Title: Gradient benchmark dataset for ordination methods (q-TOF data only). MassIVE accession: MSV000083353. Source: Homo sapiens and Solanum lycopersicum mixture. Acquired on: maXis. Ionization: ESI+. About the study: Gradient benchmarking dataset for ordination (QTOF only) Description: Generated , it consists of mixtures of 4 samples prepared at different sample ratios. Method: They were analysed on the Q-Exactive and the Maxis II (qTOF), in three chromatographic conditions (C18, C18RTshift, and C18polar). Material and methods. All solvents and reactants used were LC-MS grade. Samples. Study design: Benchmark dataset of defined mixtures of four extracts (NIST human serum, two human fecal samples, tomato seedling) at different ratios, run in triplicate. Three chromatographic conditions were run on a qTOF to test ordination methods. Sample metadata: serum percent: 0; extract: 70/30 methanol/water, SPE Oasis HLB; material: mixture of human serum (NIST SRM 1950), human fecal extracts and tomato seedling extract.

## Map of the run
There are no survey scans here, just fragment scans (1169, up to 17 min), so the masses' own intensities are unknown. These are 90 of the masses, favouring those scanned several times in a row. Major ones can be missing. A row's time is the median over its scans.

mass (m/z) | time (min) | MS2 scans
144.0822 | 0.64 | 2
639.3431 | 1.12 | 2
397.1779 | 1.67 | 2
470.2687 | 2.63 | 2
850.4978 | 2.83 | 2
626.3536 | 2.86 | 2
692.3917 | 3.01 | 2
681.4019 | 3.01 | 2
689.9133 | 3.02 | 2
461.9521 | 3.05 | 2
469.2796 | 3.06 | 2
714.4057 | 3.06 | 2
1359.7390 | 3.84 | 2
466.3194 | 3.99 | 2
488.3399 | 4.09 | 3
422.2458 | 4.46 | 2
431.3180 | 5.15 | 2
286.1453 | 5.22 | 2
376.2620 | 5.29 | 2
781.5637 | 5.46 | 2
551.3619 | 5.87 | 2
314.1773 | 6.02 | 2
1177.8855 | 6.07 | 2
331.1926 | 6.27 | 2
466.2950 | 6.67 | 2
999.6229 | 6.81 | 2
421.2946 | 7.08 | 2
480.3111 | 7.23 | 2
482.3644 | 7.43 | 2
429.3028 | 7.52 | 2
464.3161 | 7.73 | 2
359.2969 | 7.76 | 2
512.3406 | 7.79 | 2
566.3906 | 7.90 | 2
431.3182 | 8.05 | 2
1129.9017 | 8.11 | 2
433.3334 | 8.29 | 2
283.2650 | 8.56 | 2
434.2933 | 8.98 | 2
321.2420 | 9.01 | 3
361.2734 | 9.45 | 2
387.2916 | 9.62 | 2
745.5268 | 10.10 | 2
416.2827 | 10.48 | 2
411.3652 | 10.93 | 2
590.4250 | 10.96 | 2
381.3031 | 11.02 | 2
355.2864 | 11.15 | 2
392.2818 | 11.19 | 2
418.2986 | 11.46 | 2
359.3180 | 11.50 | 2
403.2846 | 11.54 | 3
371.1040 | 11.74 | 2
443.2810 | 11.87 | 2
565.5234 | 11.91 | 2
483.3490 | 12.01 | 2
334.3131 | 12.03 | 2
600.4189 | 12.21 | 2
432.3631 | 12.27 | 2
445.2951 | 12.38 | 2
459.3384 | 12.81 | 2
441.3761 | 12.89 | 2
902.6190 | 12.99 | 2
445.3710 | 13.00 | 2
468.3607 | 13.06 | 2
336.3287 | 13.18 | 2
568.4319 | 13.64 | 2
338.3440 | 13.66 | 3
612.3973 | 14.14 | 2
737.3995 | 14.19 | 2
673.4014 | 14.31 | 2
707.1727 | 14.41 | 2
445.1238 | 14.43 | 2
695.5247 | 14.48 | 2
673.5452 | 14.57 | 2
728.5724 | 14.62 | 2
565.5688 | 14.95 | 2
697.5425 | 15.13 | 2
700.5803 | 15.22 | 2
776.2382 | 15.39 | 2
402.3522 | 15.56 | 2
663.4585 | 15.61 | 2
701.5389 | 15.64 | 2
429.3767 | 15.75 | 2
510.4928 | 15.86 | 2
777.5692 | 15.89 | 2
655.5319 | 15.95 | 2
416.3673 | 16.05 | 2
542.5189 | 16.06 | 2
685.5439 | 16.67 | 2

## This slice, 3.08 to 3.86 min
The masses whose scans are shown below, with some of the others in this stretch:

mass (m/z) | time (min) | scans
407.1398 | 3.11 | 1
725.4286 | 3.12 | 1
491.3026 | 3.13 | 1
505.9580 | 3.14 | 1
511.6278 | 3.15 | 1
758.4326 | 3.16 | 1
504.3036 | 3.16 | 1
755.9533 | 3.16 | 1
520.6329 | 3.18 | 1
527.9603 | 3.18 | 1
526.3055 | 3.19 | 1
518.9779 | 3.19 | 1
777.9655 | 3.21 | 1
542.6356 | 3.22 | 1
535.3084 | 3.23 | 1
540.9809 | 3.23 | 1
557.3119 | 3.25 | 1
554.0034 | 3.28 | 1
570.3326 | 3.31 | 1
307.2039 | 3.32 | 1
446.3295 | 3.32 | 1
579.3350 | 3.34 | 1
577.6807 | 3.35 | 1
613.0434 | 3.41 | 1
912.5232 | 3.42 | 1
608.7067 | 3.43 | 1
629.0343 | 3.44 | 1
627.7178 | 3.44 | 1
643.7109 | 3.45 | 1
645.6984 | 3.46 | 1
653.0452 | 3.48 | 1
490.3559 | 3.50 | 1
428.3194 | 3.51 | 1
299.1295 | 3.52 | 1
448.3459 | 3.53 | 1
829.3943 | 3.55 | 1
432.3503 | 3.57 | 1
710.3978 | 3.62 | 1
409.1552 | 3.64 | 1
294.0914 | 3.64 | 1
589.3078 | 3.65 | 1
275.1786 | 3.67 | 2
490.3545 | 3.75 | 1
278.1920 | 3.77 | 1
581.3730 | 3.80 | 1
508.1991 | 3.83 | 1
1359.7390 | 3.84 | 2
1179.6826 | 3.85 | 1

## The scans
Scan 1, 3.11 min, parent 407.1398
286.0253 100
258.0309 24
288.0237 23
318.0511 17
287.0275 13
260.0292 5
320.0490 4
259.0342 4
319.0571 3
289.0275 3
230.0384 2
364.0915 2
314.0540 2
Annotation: C20H23ClN2O5, seen as [M+H]+; assigned to Amlodipine metabolite M9, CCOC(=O)c1c(COCCN)nc(C)c(C(=O)OC)c1-c1ccccc1Cl. Much of the strong signal is not assigned to this ion.

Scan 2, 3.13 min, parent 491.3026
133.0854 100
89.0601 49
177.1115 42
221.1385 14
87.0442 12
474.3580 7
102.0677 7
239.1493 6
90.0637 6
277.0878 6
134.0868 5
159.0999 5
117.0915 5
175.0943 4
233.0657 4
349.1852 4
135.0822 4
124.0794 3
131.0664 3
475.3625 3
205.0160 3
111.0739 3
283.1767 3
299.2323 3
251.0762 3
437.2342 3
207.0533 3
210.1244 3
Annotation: By mass alone: 89.0601 C4H9O2+, 87.0442 C4H7O2+. Often a marker: 89.0601 (polyethylene glycol unit); isomers are possible.

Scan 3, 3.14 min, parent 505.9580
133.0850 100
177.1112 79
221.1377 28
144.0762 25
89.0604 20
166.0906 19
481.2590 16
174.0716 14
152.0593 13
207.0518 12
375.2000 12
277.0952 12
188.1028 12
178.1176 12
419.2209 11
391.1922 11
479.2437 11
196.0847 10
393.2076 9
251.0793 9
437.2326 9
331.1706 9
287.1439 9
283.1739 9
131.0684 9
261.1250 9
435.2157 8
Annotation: By mass alone: 144.0762 C5H10N3O2+, 89.0604 C4H9O2+. Often a marker: 89.0604 (polyethylene glycol unit); isomers are possible.

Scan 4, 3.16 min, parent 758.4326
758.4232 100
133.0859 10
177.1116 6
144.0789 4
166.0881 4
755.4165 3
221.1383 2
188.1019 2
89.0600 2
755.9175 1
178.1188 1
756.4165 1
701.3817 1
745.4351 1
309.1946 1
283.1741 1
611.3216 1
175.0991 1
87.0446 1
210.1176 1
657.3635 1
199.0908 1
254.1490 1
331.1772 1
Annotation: By mass alone: 89.0600 C4H9O2+, 87.0446 C4H7O2+. Often a marker: 89.0600 (polyethylene glycol unit); isomers are possible.

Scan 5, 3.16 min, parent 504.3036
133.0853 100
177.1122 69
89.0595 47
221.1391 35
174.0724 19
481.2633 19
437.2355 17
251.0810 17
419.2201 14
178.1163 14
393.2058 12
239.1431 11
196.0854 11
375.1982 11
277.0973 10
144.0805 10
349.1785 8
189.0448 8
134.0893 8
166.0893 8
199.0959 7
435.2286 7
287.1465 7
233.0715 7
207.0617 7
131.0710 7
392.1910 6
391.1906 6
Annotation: Likely formula C21H42O12 ([M+NH4]+, ion C21H46NO12+). A better scan would help confirm this.
Peak formulas, by exact mass:
  m/z 239.1431 C17H19O+
  m/z 221.1391 C10H21O5+
  m/z 199.0959 C10H15O4+
  m/z 177.1122 C8H17O4+
  m/z 133.0853 C6H13O3+
  m/z 131.0710 C6H11O3+
  m/z 89.0595 C4H9O2+
Chance of each structure for C21H42O12 [M+NH4]+:
  COC(=O)COCCOCCOCCOCCOCCOCCOCCOCCOCCO (25%)
  O=C(O)CCOCCOCCOCCOCCOCCOCCOCCOCCOCCO (21%)
  not listed (54%)

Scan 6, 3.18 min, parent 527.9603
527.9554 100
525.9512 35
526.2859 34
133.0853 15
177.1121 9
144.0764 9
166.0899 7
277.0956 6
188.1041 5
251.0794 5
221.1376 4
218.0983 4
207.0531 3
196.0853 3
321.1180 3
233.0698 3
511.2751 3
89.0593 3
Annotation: By mass alone: 144.0764 C5H10N3O2+, 89.0593 C4H9O2+.

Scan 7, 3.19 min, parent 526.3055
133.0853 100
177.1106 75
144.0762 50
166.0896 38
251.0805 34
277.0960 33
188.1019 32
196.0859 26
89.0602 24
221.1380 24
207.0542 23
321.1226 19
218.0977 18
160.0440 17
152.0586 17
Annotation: By mass alone: 144.0762 C5H10N3O2+, 89.0602 C4H9O2+. Often a marker: 89.0602 (polyethylene glycol unit); isomers are possible.

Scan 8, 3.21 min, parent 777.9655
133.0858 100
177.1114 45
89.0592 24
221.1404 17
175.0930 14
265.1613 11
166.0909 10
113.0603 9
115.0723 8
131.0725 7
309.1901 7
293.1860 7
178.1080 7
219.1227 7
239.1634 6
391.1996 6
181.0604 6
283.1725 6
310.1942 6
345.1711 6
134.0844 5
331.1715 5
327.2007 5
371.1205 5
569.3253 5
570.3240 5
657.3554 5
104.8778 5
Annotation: By mass alone: 113.0603 C6H9O2+, 89.0592 C4H9O2+. Often a marker: 89.0592 (polyethylene glycol unit); isomers are possible.

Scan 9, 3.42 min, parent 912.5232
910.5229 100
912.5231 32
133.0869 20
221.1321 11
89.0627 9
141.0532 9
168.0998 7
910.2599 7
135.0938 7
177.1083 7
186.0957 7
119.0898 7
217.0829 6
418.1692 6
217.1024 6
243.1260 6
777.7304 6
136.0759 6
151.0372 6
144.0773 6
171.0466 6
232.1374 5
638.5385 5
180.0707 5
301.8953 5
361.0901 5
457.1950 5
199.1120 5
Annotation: By mass alone: 136.0759 C8H10NO+, 133.0869 C6H13O3+. Often a marker: 133.0869 (polyethylene glycol unit); isomers are possible.

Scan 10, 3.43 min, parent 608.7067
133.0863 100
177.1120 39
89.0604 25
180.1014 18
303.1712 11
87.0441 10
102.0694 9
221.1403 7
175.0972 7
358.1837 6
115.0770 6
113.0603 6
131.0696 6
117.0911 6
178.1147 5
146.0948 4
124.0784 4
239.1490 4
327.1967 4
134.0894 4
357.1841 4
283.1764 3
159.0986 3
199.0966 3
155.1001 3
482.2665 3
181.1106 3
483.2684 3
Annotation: By mass alone: 133.0863 C6H13O3+, 117.0911 C6H13O2+, 113.0603 C6H9O2+, 89.0604 C4H9O2+, 87.0441 C4H7O2+. Often a marker: 133.0863 (polyethylene glycol unit), 89.0604 (polyethylene glycol unit); isomers are possible.

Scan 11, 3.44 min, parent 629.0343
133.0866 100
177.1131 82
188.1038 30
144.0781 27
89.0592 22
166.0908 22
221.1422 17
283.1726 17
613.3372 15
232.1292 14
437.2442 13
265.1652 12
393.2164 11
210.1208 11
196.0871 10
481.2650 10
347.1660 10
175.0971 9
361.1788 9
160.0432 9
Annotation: By mass alone: 133.0866 C6H13O3+, 89.0592 C4H9O2+. Often a marker: 133.0866 (polyethylene glycol unit), 89.0592 (polyethylene glycol unit); isomers are possible.

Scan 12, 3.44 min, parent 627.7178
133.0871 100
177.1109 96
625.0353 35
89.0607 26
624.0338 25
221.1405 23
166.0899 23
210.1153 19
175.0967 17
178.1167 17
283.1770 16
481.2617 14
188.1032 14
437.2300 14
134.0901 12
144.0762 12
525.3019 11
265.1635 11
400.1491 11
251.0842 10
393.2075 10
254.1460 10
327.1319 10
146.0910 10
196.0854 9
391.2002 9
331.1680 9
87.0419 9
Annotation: By mass alone: 144.0762 C5H10N3O2+.

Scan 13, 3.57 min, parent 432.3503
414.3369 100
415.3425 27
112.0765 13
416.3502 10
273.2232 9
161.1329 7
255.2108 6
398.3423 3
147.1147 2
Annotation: [M+H]+ of C27H45NO3; a weak lead is CC1CNC2C(C)C3C(CC4C5CCC6CC(O)CCC6(C)C5CCC43C)OC2(O)C1 or something close to it. Likely class: Steroids and steroid derivatives.
Peak formulas, by exact mass:
  m/z 414.3369 C27H44NO2+ loss of H2O
  m/z 255.2108 C19H27+ loss of C8H19NO3
  m/z 161.1329 C12H17+
  m/z 112.0765 C6H10NO+
Chance of each structure for C27H45NO3 [M+H]+:
  CC1CNC2C(C)C3C(CC4C5CCC6CC(O)CCC6(C)C5CCC43C)OC2(O)C1 (24%)
  CC1CNC2(CC1O)OC1CC3C4CCC5CC(O)CCC5(C)C4CCC3(C)C1C2C (6%)
  Peimine, CC1CCC2N(C1)CC1C3CC4C(CC(O)C5CC(O)CCC54C)C3CCC1C2(C)O (3%)
  not listed (67%)

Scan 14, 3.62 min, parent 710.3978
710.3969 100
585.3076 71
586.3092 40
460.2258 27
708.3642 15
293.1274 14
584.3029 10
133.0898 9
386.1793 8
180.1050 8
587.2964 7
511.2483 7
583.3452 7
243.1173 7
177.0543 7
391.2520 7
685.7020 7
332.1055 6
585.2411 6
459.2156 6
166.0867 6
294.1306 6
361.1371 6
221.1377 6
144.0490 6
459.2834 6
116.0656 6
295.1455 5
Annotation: Best formula C39H48FN9O3 as [M+H]+; not identified further.
Peak formulas, by exact mass:
  m/z 710.3969 C39H49FN9O3+ precursor
  m/z 587.2964 C36H36FN6O+
  m/z 585.3076 C32H38FN8O2+ loss of C7H11NO
  m/z 583.3452 C36H44FN4O2+ loss of C3H5N5O
  m/z 459.2156 C25H27N6O3+
  m/z 391.2520 C21H32FN4O2+
  m/z 332.1055 C17H11FN7+
  m/z 180.1050 C10H13FN2+•
  m/z 177.0543 C10H9O3+

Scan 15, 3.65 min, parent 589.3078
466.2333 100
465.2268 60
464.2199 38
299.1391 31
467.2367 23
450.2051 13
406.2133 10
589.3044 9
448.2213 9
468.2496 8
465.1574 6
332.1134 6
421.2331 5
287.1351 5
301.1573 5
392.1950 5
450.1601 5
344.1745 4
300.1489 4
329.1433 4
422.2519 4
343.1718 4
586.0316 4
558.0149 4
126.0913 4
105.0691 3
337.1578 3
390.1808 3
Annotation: Likely formula C33H40N4O6 ([M+H]+, ion C33H41N4O6+).
Peak formulas, by exact mass:
  m/z 589.3044 C33H41N4O6+ precursor
  m/z 468.2496 C26H34N3O5+ loss of C7H7NO
  m/z 466.2333 C26H32N3O5+ loss of C7H9NO
  m/z 465.2268 C28H33O6+ loss of C5H8N4
  m/z 448.2213 C26H30N3O4+ loss of C7H11NO2
  m/z 421.2331 C22H33N2O6+ loss of C11H8N2
  m/z 406.2133 C24H28N3O3+ loss of C9H13NO3
  m/z 344.1745 C22H22N3O+
  m/z 332.1134 C17H18NO6+
  m/z 300.1489 C20H18N3+
  m/z 299.1391 C17H19N2O3+
  m/z 287.1351 C11H19N4O5+
Chance of each structure for C33H40N4O6 [M+H]+:
  CC=C1C(=CC2=NC(=Cc3[nH]c(CC4NC(=O)C(CC)=C4C)c(C)c3CCC(=O)O)C(CCC(=O)O)=C2C)NC(=O)C1C (in silico) (12%)
  not listed (88%)

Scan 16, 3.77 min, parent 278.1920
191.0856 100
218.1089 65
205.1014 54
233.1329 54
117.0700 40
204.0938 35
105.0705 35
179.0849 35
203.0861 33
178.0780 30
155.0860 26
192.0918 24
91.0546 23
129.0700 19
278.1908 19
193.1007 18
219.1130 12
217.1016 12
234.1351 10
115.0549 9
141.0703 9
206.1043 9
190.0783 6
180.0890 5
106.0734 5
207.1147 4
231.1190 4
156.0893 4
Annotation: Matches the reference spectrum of Amitriptyline. Formula C20H23N, ion [M+H]+, structure CN(C)CCC=C1c2ccccc2CCc2ccccc21.
Peak formulas, by exact mass:
  m/z 278.1908 C20H24N+ precursor
  m/z 233.1329 C18H17+ loss of C2H7N
  m/z 218.1089 C17H14+•
  m/z 205.1014 C16H13+ loss of C4H11N
  m/z 204.0938 C16H12+•
  m/z 193.1007 C15H13+ loss of C5H11N
  m/z 191.0856 C15H11+ loss of C5H13N
  m/z 179.0849 C14H11+ loss of C6H13N
  m/z 178.0780 C14H10+•
  m/z 155.0860 C12H11+ loss of C8H13N
  m/z 141.0703 C11H9+ loss of C9H15N
  m/z 129.0700 C10H9+ loss of C10H15N
  m/z 117.0700 C9H9+ loss of C11H15N
  m/z 115.0549 C9H7+ loss of C11H17N
  m/z 105.0705 C8H9+ loss of C12H15N
  m/z 91.0546 C7H7+ benzyl/tropylium

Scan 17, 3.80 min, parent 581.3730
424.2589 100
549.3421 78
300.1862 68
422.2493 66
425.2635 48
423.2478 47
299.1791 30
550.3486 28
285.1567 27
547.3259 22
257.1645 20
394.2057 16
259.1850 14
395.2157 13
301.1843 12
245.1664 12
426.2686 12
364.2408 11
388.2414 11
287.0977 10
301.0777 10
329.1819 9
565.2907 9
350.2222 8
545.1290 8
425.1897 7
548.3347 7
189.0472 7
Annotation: Neutral losses: CH4O to 549.3421.

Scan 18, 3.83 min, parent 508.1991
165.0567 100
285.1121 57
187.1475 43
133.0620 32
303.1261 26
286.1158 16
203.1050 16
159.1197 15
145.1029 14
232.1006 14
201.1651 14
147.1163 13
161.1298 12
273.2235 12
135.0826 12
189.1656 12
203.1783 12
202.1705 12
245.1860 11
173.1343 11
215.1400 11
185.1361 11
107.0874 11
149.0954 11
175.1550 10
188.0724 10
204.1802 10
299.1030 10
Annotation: By mass alone: 147.1163 C11H15+.

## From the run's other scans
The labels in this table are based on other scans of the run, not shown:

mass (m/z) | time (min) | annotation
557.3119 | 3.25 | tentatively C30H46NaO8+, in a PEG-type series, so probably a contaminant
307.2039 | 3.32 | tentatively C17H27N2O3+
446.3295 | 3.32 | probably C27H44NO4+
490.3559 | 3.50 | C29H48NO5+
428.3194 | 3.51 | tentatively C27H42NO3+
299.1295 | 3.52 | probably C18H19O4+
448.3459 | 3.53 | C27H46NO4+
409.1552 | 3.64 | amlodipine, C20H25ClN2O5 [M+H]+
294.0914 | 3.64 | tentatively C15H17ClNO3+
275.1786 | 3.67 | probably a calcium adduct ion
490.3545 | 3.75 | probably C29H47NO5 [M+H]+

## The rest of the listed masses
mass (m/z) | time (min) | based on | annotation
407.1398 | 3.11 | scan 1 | likely Amlodipine metabolite M9, C20H23ClN2O5 [M+H]+ (the spectrum may be mixed)
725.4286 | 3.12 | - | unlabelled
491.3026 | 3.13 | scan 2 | unlabelled
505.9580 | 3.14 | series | probably an ethoxylated polymer, one of a series with steps of C2H4O
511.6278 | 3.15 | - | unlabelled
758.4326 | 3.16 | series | probably an ethoxylated polymer, one of a series with steps of C2H4O
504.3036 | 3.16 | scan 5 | probably C21H42O12 [M+NH4]+, in a PEG-type series, so probably a contaminant
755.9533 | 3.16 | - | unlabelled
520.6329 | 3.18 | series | probably an ethoxylated polymer, one of a series with steps of C2H4O
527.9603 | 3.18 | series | probably an ethoxylated polymer, one of a series with steps of C2H4O
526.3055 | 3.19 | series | probably an ethoxylated polymer, one of a series with steps of C2H4O
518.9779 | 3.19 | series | probably an ethoxylated polymer, one of a series with steps of C2H4O
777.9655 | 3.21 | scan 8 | unlabelled
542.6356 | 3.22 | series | probably an ethoxylated polymer, one of a series with steps of C2H4O
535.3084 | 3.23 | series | probably an ethoxylated polymer, one of a series with steps of C2H4O
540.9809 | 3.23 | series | probably an ethoxylated polymer, one of a series with steps of C2H4O
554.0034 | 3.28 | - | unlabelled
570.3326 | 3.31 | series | probably an ethoxylated polymer, one of a series with steps of C2H4O
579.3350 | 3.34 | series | probably an ethoxylated polymer, one of a series with steps of C2H4O
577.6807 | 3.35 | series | probably an ethoxylated polymer, one of a series with steps of C2H4O
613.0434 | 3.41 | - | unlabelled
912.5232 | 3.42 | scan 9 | unlabelled
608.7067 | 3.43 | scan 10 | unlabelled
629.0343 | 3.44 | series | probably an ethoxylated polymer, one of a series with steps of C2H4O
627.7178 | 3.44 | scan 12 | unlabelled
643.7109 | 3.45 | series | probably an ethoxylated polymer, one of a series with steps of C2H4O
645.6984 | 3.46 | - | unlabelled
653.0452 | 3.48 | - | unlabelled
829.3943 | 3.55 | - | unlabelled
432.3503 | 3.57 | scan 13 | tentatively CC1CNC2C(C)C3C(CC4C5CCC6CC(O)CCC6(C)C5CCC43C)OC2(O)C1 or an isomer, C27H45NO3 [M+H]+
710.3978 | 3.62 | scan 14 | probably C39H48FN9O3 [M+H]+
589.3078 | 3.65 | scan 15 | probably C33H40N4O6 [M+H]+
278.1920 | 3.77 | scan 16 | putatively Amitriptyline, C20H23N [M+H]+
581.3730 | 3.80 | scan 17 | unlabelled
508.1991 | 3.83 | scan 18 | unlabelled
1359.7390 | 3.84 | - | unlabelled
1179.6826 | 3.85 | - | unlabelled